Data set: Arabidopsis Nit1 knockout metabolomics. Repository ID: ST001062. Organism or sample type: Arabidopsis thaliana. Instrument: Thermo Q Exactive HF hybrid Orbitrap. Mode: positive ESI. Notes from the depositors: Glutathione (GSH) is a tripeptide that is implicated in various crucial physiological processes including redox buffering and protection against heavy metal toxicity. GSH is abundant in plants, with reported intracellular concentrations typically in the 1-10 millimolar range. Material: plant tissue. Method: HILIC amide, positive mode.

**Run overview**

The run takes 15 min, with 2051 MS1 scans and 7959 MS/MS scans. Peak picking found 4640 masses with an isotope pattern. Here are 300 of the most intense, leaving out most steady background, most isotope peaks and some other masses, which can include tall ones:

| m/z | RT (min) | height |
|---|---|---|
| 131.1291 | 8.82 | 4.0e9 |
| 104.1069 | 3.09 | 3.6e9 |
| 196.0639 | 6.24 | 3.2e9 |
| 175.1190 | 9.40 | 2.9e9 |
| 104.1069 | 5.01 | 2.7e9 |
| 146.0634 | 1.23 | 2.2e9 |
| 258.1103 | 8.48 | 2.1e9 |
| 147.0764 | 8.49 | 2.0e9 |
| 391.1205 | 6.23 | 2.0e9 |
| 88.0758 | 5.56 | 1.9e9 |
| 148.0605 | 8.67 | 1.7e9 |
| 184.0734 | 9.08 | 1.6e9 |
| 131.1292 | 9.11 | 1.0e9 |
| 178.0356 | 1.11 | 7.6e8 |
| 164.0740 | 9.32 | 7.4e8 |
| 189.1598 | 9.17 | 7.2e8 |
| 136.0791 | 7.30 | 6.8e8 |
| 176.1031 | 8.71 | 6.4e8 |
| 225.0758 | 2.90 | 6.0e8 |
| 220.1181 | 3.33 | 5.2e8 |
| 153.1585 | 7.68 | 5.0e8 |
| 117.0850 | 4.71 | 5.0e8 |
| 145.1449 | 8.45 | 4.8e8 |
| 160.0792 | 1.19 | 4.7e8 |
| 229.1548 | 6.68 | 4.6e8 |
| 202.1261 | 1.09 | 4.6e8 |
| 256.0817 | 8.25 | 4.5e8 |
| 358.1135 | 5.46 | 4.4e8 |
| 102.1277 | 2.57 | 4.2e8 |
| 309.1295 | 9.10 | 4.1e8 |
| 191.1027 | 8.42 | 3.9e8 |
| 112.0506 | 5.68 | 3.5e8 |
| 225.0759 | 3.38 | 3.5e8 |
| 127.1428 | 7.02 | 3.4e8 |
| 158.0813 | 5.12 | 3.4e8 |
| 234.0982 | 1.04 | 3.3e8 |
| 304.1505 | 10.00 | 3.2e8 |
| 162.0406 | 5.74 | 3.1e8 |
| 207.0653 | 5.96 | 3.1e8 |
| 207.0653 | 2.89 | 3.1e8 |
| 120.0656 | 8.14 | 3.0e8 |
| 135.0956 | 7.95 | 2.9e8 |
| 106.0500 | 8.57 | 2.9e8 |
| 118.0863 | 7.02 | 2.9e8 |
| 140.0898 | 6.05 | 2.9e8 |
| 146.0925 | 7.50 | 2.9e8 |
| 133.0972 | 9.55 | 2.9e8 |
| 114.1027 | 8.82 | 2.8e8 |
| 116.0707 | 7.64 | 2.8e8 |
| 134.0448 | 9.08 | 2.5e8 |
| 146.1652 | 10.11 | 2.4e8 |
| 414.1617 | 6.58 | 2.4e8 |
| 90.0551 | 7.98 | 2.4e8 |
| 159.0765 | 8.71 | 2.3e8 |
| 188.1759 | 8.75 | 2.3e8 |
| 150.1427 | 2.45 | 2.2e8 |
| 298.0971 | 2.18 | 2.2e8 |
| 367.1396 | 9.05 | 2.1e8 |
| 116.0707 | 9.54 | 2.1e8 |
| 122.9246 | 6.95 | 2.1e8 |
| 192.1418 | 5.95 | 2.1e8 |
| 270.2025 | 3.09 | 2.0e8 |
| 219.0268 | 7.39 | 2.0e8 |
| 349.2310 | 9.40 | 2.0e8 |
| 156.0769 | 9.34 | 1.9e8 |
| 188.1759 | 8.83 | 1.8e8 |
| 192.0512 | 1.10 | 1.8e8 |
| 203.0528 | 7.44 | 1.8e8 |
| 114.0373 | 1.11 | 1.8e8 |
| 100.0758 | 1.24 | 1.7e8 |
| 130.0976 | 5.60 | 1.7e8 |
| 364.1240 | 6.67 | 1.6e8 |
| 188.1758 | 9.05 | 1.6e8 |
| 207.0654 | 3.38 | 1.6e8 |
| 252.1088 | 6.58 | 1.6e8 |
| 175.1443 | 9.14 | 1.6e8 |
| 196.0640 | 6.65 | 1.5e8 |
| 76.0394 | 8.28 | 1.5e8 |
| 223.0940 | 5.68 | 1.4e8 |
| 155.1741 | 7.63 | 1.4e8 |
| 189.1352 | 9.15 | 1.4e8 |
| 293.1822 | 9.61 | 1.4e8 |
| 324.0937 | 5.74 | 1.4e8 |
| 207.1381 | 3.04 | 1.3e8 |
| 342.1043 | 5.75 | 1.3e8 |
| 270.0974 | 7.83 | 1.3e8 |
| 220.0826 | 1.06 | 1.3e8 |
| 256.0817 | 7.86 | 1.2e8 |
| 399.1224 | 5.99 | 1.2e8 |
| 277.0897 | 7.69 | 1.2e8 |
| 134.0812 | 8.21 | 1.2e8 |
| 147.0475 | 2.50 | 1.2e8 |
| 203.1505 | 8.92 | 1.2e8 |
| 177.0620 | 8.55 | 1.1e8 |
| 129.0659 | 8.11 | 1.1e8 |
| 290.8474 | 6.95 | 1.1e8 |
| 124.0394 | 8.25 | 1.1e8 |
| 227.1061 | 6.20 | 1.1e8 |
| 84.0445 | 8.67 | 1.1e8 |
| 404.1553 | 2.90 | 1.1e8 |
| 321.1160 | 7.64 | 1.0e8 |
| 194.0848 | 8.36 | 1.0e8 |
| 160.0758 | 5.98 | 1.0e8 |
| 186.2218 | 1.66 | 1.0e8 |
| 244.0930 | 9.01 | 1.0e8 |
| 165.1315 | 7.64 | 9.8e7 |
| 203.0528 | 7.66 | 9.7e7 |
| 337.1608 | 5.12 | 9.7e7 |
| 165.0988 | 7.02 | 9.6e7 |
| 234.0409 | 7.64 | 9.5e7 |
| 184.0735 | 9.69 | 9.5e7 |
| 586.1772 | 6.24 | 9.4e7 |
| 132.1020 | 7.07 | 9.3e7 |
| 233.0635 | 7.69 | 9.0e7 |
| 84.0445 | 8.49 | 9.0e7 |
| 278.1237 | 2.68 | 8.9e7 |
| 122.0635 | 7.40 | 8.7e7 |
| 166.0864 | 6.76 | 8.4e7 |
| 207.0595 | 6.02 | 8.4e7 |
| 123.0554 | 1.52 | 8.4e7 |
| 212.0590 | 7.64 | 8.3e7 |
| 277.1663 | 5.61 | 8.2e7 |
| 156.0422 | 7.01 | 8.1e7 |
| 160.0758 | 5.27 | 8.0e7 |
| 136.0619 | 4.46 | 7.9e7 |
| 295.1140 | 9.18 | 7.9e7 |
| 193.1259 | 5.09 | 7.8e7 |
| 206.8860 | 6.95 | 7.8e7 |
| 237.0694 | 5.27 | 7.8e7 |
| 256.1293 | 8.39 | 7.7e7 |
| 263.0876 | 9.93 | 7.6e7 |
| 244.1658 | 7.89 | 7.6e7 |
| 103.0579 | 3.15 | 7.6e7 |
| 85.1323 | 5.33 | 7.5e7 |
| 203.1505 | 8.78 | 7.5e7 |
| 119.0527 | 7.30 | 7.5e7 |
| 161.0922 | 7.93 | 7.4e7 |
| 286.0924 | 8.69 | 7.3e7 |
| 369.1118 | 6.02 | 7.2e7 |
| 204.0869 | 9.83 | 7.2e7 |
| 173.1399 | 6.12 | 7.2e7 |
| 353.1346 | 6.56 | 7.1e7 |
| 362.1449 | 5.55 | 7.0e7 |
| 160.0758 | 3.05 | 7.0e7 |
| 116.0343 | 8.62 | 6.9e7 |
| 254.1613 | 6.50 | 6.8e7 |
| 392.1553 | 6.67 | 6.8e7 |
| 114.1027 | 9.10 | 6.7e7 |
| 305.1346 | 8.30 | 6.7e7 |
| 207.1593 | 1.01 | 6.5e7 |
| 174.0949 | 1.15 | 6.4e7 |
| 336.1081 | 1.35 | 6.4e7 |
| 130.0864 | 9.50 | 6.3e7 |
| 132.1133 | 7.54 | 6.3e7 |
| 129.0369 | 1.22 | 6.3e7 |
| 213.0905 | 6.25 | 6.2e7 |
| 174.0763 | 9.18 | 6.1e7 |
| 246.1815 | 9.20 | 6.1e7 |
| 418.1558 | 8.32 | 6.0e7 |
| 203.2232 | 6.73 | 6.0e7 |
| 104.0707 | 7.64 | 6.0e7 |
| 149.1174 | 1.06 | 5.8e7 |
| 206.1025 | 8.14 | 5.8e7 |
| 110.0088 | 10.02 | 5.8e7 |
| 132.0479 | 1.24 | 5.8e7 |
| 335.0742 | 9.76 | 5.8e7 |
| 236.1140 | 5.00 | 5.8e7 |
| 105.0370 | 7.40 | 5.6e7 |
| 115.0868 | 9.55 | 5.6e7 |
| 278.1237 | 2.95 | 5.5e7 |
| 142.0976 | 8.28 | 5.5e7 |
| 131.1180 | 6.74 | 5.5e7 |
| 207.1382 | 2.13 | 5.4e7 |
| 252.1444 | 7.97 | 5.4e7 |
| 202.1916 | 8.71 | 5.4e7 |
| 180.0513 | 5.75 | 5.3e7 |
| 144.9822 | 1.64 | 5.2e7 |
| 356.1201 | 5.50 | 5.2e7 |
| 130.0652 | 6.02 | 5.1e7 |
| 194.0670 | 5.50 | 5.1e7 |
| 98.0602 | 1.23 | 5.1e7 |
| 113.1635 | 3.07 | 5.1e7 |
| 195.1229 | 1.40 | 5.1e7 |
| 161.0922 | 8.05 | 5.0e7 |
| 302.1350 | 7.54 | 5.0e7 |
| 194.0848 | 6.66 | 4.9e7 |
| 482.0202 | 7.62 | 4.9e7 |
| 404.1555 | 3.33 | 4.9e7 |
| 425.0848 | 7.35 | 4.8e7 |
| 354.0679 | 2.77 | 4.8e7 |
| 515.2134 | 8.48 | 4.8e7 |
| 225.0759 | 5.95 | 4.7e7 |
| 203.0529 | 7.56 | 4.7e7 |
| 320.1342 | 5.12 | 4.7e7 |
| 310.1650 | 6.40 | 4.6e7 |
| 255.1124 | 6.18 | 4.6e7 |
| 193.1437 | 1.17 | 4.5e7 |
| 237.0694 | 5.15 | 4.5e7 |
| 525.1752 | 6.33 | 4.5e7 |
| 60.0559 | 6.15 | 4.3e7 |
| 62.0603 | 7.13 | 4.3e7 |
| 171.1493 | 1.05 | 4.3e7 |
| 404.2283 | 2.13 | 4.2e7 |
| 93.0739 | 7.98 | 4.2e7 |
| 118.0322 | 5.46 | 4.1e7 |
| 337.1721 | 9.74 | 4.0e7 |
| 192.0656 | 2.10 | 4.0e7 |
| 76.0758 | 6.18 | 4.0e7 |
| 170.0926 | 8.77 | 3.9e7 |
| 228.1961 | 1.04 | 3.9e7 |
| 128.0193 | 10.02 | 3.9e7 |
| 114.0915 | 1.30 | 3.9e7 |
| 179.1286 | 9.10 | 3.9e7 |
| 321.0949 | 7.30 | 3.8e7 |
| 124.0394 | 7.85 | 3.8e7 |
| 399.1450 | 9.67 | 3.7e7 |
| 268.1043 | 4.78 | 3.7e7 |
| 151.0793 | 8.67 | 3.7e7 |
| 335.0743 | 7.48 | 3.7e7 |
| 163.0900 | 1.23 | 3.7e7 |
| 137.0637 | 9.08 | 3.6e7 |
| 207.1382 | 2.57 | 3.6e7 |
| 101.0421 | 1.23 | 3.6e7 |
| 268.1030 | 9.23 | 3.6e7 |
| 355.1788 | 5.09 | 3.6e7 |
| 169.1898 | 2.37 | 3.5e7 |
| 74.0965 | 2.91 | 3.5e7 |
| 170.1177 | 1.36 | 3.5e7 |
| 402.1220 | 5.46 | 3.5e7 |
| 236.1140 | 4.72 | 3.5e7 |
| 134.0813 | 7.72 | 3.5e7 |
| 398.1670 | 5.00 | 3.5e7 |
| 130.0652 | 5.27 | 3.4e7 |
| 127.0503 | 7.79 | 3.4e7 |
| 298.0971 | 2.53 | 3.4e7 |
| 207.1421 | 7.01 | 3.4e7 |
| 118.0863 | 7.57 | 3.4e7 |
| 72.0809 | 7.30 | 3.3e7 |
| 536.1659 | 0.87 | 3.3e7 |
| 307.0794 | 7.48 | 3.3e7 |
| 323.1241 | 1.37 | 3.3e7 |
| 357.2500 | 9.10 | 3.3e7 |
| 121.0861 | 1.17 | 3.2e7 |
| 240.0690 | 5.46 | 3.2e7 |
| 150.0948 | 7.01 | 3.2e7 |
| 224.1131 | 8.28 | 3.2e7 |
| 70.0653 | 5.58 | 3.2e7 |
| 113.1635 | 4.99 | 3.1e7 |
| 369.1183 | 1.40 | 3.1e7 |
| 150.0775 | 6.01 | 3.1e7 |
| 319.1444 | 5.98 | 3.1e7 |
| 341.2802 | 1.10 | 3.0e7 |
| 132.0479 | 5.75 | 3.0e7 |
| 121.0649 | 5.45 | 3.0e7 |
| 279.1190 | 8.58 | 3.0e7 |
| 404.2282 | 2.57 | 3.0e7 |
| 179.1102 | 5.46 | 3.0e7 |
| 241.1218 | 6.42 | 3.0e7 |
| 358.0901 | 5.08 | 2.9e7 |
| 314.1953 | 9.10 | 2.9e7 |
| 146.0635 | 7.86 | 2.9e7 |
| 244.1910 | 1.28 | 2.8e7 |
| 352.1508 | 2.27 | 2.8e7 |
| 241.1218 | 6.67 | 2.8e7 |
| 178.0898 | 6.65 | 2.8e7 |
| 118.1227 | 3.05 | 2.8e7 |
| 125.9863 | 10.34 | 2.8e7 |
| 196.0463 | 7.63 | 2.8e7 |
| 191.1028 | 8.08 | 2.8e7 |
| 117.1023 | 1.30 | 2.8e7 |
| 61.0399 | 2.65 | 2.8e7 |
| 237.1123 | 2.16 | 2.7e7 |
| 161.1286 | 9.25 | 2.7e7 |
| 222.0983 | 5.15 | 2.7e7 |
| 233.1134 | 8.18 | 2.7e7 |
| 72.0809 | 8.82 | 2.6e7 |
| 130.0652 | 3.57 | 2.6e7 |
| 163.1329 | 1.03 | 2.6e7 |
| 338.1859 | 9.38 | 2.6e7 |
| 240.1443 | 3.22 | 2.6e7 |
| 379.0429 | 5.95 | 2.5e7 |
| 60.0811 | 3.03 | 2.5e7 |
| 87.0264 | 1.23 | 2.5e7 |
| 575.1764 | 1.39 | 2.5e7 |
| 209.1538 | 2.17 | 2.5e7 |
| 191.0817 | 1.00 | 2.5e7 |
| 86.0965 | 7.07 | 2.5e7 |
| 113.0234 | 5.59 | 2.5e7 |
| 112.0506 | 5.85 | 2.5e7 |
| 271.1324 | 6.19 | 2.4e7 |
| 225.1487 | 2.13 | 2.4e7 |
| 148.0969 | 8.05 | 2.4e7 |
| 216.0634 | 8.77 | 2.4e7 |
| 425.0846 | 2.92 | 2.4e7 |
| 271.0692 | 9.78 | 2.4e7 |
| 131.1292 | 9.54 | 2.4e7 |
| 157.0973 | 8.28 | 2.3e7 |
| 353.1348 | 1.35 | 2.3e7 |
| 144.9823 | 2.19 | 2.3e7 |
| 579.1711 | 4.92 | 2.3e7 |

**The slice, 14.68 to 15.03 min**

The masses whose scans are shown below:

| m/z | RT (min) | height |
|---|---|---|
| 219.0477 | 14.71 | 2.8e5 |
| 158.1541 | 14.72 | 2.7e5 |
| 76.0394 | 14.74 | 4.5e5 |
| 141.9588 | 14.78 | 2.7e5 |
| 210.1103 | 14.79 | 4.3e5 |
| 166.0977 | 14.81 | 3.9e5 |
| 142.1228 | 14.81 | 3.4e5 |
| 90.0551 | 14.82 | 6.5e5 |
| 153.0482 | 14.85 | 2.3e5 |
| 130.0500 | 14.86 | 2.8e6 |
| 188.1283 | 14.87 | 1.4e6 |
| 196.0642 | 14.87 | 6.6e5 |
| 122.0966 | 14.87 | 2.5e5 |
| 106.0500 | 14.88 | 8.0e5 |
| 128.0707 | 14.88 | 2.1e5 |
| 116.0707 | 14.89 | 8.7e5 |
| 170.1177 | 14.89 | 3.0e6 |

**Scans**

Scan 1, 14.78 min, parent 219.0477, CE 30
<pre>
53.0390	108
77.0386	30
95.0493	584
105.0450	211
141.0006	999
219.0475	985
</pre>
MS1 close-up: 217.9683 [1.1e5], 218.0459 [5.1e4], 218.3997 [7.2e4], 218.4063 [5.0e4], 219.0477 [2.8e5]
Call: Likely Diphenylsulfone, O=S(=O)(c1ccccc1)c1ccccc1 (C12H10O2S, [M+H]+). Confidence 0.90. Likely class: Benzene and substituted derivatives.
Peak formulas, by exact mass: 53.0390 C4H5+; 95.0493 C6H7O+; 141.0006 C6H5O2S+ (loss of C6H6); 219.0475 precursor
Possible structures for C12H10O2S [M+H]+ (probability): Diphenylsulfone, O=S(=O)(c1ccccc1)c1ccccc1 90%; something else 10%

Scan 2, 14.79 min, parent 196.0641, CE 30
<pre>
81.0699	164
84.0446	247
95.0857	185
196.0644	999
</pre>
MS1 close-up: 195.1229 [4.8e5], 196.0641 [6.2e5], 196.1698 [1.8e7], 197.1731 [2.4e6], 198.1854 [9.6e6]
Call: Ion C6H14NO4S+, likely [M+H]+ of C6H13NO4S; structure open. A better scan would help confirm this. Confidence 0.79. The spectrum may be mixed.
Peak formulas, by exact mass: 81.0699 C6H9+; 84.0446 C4H6NO+; 196.0644 precursor
Possible structures for C6H13NO4S [M+H]+ (probability): MES, O=S(=O)(O)CCN1CCOCC1 10%; something else 90%

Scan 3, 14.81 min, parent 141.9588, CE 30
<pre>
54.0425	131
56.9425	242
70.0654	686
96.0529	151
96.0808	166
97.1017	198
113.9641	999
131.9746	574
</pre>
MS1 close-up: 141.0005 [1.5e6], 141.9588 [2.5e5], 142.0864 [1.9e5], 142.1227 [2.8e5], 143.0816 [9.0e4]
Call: Reads as inorganic or metal-containing ion. Confidence 0.80. The spectrum may be mixed.

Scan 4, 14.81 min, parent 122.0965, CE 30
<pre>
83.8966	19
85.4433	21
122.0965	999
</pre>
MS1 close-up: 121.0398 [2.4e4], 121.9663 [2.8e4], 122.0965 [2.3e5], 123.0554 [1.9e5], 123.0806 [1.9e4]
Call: Composition C8H12N+; not identified further. A better scan would help confirm this.

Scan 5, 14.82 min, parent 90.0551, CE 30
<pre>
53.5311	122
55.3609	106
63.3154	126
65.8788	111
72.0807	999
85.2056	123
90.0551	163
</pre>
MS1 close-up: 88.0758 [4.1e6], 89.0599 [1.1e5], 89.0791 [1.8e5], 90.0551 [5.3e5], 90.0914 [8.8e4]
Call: Composition C3H8NO2+; not identified further. A better scan would help confirm this. Some main peaks are unassigned, so the spectrum may be mixed.

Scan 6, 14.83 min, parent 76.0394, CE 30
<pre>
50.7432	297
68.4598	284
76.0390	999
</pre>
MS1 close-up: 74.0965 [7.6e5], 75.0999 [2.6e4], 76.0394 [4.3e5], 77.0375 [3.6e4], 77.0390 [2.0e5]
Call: Best ion formula, uncertain: C2H6NO2+. A better scan would help confirm this.

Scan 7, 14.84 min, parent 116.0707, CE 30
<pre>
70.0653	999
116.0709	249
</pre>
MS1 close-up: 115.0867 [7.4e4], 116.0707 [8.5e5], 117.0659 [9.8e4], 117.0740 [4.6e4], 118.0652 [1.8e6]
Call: Ion C5H10NO2+, likely [M+H]+ of C5H9NO2; structure open. A better scan would help confirm this. Confidence 0.73.
Peak formulas, by exact mass: 70.0653 C4H8N+ (loss of CH2O2); 116.0709 precursor
Possible structures for C5H9NO2 [M+H]+ (probability): Proline, O=C(O)C1CCCN1 32%; something else 68%

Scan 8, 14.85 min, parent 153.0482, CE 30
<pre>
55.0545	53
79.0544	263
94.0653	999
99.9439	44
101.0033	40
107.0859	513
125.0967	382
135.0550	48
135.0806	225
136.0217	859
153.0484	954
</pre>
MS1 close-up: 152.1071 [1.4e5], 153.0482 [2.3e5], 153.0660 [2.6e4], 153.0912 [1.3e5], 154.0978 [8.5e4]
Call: Likely 1-Phenyl-2-thiourea, NC(=S)Nc1ccccc1 or a close isomer (C7H8N2S, [M+H]+). Confidence 0.86. Likely class: Benzene and substituted derivatives.
Peak formulas, by exact mass: 55.0545 C4H7+ (loss of C3H2N2S); 79.0544 C6H7+ (loss of CH2N2S); 94.0653 C6H8N+ (loss of CHNS); 136.0217 C7H6NS+ (loss of NH3); 153.0484 precursor
Possible structures for C7H8N2S [M+H]+ (probability): 1-Phenyl-2-thiourea, NC(=S)Nc1ccccc1 47%; something else 53%

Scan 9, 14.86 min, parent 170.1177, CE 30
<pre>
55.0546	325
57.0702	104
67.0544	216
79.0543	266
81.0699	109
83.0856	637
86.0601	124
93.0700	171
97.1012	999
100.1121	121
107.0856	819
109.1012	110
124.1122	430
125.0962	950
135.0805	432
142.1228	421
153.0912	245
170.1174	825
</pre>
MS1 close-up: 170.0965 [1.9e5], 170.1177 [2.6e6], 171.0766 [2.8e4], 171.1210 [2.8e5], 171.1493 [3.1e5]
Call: Composition C9H16NO2+; not identified further. Confidence 1.00.
Peak formulas, by exact mass: 55.0546 C4H7+; 57.0702 C4H9+; 67.0544 C5H7+; 79.0543 C6H7+ (loss of C3H9NO2); 81.0699 C6H9+ (loss of C3H7NO2); 83.0856 C6H11+ (loss of C3H5NO2); 86.0601 C4H8NO+ (loss of C5H8O); 93.0700 C7H9+ (loss of C2H7NO2); 97.1012 C7H13+ (loss of C2H3NO2); 100.1121 C6H14N+ (loss of C3H2O2); 107.0856 C8H11+ (loss of CH5NO2); 109.1012 C8H13+ (loss of CH3NO2); 124.1122 C8H14N+ (loss of CH2O2); 125.0962 C8H13O+ (loss of CH3NO); 135.0805 C9H11O+ (loss of H2O + NH3); 142.1228 C8H16NO+ (loss of CO); 153.0912 C9H13O2+ (loss of NH3); 170.1174 precursor

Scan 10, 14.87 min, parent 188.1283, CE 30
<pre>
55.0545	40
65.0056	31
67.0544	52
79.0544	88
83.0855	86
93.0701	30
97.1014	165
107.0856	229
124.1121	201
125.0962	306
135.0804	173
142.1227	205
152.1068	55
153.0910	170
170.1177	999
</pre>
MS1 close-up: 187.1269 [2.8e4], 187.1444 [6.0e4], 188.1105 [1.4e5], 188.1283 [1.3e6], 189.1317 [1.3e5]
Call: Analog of Azelaic acid (O=C(O)CCCCCCCC(=O)O); mass difference -0.9840, +HN -O. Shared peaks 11, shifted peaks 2. Likely C9H17NO3, observed as [M+H]+. The scaffold is a hypothesis.
Peak formulas, by exact mass: 55.0545 C4H7+; 67.0544 C5H7+; 79.0544 C6H7+; 83.0855 C6H11+; 93.0701 C7H9+; 97.1014 C7H13+ (loss of C2H5NO3); 107.0856 C8H11+; 124.1121 C8H14N+ (loss of CH2O2 + H2O); 125.0962 C8H13O+ (loss of CH5NO2); 135.0804 C9H11O+ (loss of 2 H2O + NH3); 142.1227 C8H16NO+ (loss of CH2O2); 152.1068 C9H14NO+ (loss of 2 H2O); 153.0910 C9H13O2+ (loss of H2O + NH3); 170.1177 C9H16NO2+ (loss of H2O)

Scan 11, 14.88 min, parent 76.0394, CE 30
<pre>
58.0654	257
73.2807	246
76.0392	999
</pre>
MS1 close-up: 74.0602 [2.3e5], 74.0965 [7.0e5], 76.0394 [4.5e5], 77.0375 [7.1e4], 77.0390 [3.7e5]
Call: Best ion formula, uncertain: C2H6NO2+. A better scan would help confirm this.

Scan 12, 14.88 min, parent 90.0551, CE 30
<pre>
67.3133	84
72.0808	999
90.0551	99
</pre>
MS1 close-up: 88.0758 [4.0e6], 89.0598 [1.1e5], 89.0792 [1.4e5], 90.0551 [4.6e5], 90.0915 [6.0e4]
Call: Composition C3H8NO2+; not identified further. A better scan would help confirm this. Some main peaks are unassigned, so the spectrum may be mixed.

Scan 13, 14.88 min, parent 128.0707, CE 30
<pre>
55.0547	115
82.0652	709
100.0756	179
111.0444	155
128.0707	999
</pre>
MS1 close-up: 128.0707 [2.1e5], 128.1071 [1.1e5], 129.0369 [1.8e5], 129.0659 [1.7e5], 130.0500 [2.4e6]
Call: Composition C6H10NO2+; not identified further. Confidence 1.00.
Peak formulas, by exact mass: 55.0547 C4H7+ (loss of C2H3NO2); 82.0652 C5H8N+ (loss of CH2O2); 100.0756 C5H10NO+ (loss of CO); 111.0444 C6H7O2+ (loss of NH3); 128.0707 precursor
Possible structures (probability): O=C(O)C1=NCCCC1 as [M+H]+ 16%; Isoguvacine, O=C(O)C1=CCNCC1 as [M+H]+ 7%; O=C(O)C1CCC(O)CN1 as [M+H-H2O]+ 4%; 4-Methylene-proline, C=C1CNC(C(=O)O)C1 as [M+H]+ 4%; something else 69%

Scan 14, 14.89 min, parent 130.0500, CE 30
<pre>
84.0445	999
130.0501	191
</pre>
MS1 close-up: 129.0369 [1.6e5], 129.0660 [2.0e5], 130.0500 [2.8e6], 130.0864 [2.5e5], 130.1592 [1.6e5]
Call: Composition C5H8NO3+; not identified further. Confidence 1.00. Likely class: Carboxylic acids and derivatives.
Peak formulas, by exact mass: 84.0445 C4H6NO+ (loss of CH2O2); 130.0501 precursor
Possible structures (probability): Pyroglutamic acid, O=C1CCC(C(=O)O)N1 as [M+H]+ 25%; glutamic acid, NC(CCC(=O)O)C(=O)O as [M+H-H2O]+ 7%; 4-hydroxy-2,3-dihydro-1H-pyrrole-2-carboxylic acid, O=C(O)C1CC(O)=CN1 as [M+H]+ 6%; 3,4-dihydro-2H-1,4-oxazine-3-carboxylic acid, O=C(O)C1COC=CN1 as [M+H]+ 4%; something else 58%

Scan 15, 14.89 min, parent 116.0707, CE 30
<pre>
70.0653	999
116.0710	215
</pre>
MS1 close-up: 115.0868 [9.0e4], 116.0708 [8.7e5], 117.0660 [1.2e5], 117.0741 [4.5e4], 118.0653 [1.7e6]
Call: Ion C5H10NO2+, likely [M+H]+ of C5H9NO2; structure open. Confidence 0.73. Likely class: Carboxylic acids and derivatives. A better scan would help confirm this.
Peak formulas, by exact mass: 70.0653 C4H8N+ (loss of CH2O2); 116.0710 precursor
Possible structures for C5H9NO2 [M+H]+ (probability): Proline, O=C(O)C1CCCN1 32%; something else 68%

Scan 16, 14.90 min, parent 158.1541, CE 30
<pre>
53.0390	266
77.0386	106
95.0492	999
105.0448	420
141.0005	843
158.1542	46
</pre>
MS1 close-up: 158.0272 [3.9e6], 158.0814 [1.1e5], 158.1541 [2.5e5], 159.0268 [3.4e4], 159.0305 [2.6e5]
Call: Best ion formula, uncertain: C9H20NO+. The call may need more than this one scan. Some main peaks are unassigned, so the spectrum may be mixed. The spectrum may be mixed.

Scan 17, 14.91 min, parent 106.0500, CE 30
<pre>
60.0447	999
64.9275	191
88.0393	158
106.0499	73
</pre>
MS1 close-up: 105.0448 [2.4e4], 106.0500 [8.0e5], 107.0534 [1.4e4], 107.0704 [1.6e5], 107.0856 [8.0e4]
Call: Tentatively SERINE, NC(CO)C(=O)O (C3H7NO3, [M+H]+). Confidence 0.62.
Peak formulas, by exact mass: 60.0447 C2H6NO+ (loss of CH2O2); 88.0393 C3H6NO2+ (loss of H2O); 106.0499 precursor
Possible structures for C3H7NO3 [M+H]+ (probability): SERINE, NC(CO)C(=O)O 62%; something else 38%

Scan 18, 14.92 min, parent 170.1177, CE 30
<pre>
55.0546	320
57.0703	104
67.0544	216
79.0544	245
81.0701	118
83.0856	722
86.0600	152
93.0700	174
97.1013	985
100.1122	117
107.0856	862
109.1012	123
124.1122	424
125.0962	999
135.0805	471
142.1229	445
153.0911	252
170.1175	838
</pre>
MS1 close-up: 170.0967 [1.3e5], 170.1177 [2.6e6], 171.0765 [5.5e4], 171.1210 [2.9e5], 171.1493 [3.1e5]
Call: Composition C9H16NO2+; not identified further. Confidence 1.00.
Peak formulas, by exact mass: 55.0546 C4H7+; 57.0703 C4H9+; 67.0544 C5H7+; 79.0544 C6H7+ (loss of C3H9NO2); 81.0701 C6H9+ (loss of C3H7NO2); 83.0856 C6H11+ (loss of C3H5NO2); 86.0600 C4H8NO+ (loss of C5H8O); 93.0700 C7H9+ (loss of C2H7NO2); 97.1013 C7H13+ (loss of C2H3NO2); 100.1122 C6H14N+ (loss of C3H2O2); 107.0856 C8H11+ (loss of CH5NO2); 109.1012 C8H13+ (loss of CH3NO2); 124.1122 C8H14N+ (loss of CH2O2); 125.0962 C8H13O+ (loss of CH3NO); 135.0805 C9H11O+ (loss of H2O + NH3); 142.1229 C8H16NO+ (loss of CO); 153.0911 C9H13O2+ (loss of NH3); 170.1175 precursor

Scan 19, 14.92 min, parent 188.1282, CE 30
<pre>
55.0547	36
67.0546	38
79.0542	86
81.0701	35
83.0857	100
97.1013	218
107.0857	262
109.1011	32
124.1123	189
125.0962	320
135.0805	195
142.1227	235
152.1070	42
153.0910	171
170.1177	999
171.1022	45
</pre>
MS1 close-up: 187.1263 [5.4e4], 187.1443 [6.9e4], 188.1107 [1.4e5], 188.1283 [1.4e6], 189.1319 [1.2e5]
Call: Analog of Azelaic acid (O=C(O)CCCCCCCC(=O)O); mass difference -0.9840, +HN -O. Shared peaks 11, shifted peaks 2. Formula C9H17NO3, [M+H]+. Treat the relationship as a lead only.
Peak formulas, by exact mass: 55.0547 C4H7+; 67.0546 C5H7+; 79.0542 C6H7+; 81.0701 C6H9+; 83.0857 C6H11+; 97.1013 C7H13+ (loss of C2H5NO3); 107.0857 C8H11+; 109.1011 C8H13+ (loss of CH5NO3); 124.1123 C8H14N+ (loss of CH2O2 + H2O); 125.0962 C8H13O+ (loss of CH5NO2); 135.0805 C9H11O+ (loss of 2 H2O + NH3); 142.1227 C8H16NO+ (loss of CH2O2); 152.1070 C9H14NO+ (loss of 2 H2O); 153.0910 C9H13O2+ (loss of H2O + NH3); 170.1177 C9H16NO2+ (loss of H2O); 171.1022 C9H15O3+ (loss of NH3)

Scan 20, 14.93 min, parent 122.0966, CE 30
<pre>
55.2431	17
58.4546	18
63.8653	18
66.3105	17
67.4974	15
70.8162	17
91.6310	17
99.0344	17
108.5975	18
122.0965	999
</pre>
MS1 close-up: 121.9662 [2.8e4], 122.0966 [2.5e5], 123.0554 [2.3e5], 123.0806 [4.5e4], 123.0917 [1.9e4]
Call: Composition C8H12N+; not identified further. A better scan would help confirm this.

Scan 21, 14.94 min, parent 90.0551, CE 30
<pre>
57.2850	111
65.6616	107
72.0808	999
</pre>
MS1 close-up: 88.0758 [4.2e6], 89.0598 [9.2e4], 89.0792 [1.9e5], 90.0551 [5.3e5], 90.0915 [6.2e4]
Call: Composition C3H8NO2+; not identified further. A better scan would help confirm this. Some main peaks are unassigned, so the spectrum may be mixed.

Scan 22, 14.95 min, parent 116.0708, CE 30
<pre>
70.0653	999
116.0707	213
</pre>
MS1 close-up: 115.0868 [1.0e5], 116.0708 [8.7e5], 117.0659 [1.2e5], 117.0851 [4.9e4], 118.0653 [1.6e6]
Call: Ion C5H10NO2+, likely [M+H]+ of C5H9NO2; structure open. Confidence 0.73. Likely class: Carboxylic acids and derivatives. A better scan would help confirm this.
Peak formulas, by exact mass: 70.0653 C4H8N+ (loss of CH2O2); 116.0707 precursor
Possible structures for C5H9NO2 [M+H]+ (probability): Proline, O=C(O)C1CCCN1 32%; something else 68%

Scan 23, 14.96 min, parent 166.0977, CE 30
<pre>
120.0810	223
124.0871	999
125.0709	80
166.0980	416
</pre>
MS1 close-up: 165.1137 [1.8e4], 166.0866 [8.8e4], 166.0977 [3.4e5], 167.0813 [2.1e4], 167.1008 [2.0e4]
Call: Ion C8H12N3O+, likely [M+H]+ of C8H11N3O; structure open. Confidence 0.86.
Peak formulas, by exact mass: 124.0871 C6H10N3+ (loss of C2H2O); 125.0709 C6H9N2O+ (loss of C2H3N); 166.0980 precursor

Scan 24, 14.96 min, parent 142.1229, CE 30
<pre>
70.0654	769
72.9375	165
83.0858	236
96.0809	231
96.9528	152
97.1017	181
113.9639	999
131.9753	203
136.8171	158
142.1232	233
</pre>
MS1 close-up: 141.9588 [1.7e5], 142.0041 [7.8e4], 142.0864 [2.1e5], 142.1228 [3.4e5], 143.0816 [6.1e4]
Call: Composition C8H16NO+; not identified further. A better scan would help confirm this. The spectrum may be mixed.

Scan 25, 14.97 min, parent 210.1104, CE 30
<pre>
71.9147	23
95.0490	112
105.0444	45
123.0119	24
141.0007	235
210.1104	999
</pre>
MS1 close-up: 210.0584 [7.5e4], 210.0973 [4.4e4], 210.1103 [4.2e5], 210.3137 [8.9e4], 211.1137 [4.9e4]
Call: Composition C9H17NNaO3+; not identified further. This ion alone may not settle the call.

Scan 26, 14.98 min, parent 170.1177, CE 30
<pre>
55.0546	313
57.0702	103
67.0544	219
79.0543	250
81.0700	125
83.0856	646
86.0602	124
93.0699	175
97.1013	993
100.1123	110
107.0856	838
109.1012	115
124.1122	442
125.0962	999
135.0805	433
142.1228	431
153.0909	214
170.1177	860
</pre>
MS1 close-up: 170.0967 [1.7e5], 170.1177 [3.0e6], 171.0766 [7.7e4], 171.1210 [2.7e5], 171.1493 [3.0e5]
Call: Composition C9H16NO2+; not identified further. Confidence 1.00.
Peak formulas, by exact mass: 55.0546 C4H7+; 57.0702 C4H9+; 67.0544 C5H7+; 79.0543 C6H7+ (loss of C3H9NO2); 81.0700 C6H9+ (loss of C3H7NO2); 83.0856 C6H11+ (loss of C3H5NO2); 86.0602 C4H8NO+ (loss of C5H8O); 93.0699 C7H9+ (loss of C2H7NO2); 97.1013 C7H13+ (loss of C2H3NO2); 100.1123 C6H14N+ (loss of C3H2O2); 107.0856 C8H11+ (loss of CH5NO2); 109.1012 C8H13+ (loss of CH3NO2); 124.1122 C8H14N+ (loss of CH2O2); 125.0962 C8H13O+ (loss of CH3NO); 135.0805 C9H11O+ (loss of H2O + NH3); 142.1228 C8H16NO+ (loss of CO); 153.0909 C9H13O2+ (loss of NH3); 170.1177 precursor

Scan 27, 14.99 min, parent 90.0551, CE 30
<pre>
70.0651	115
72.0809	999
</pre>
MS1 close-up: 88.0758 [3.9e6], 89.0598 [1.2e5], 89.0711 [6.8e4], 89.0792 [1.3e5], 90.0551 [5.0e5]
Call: Composition C3H8NO2+; not identified further. Some main peaks are unassigned, so the spectrum may be mixed.

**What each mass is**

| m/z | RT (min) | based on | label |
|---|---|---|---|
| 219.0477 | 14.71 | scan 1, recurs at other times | likely Diphenylsulfone, C12H10O2S [M+H]+, usually a lab contaminant (perhaps background, or a peak's tail) |
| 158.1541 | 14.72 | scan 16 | tentatively C9H20NO+ (the spectrum may be mixed) |
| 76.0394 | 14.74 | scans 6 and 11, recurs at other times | tentatively C2H6NO2+ (perhaps background, or a peak's tail) |
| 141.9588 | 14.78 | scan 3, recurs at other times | probably an inorganic or metal-containing ion (perhaps background, or a peak's tail) |
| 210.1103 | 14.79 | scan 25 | probably C9H17NNaO3+ |
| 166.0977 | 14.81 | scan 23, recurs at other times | probably C8H11N3O [M+H]+ (perhaps background, or a peak's tail) |
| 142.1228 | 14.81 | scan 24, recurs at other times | probably C8H16NO+ (the spectrum may be mixed) (perhaps background, or a peak's tail) |
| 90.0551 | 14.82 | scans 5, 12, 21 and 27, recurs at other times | probably C3H8NO2+ (the spectrum may be mixed) (perhaps background, or a peak's tail) |
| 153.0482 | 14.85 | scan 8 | likely 1-Phenyl-2-thiourea or an isomer, C7H8N2S [M+H]+ |
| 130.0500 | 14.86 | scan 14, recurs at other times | C5H8NO3+ (perhaps background, or a peak's tail) |
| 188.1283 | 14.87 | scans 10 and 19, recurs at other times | probably C9H17NO3 [M+H]+ (perhaps background, or a peak's tail) |
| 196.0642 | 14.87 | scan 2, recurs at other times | probably C6H13NO4S [M+H]+ (the spectrum may be mixed) (perhaps background, or a peak's tail) |
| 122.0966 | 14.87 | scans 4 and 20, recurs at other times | probably C8H12N+ (perhaps background, or a peak's tail) |
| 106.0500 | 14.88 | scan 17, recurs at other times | tentatively SERINE, C3H7NO3 [M+H]+ (perhaps background, or a peak's tail) |
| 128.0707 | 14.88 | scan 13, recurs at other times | C6H10NO2+ (perhaps background, or a peak's tail) |
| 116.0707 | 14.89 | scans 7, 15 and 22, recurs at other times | probably C5H9NO2 [M+H]+ (perhaps background, or a peak's tail) |
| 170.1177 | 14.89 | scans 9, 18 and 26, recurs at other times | C9H16NO2+ (perhaps background, or a peak's tail) |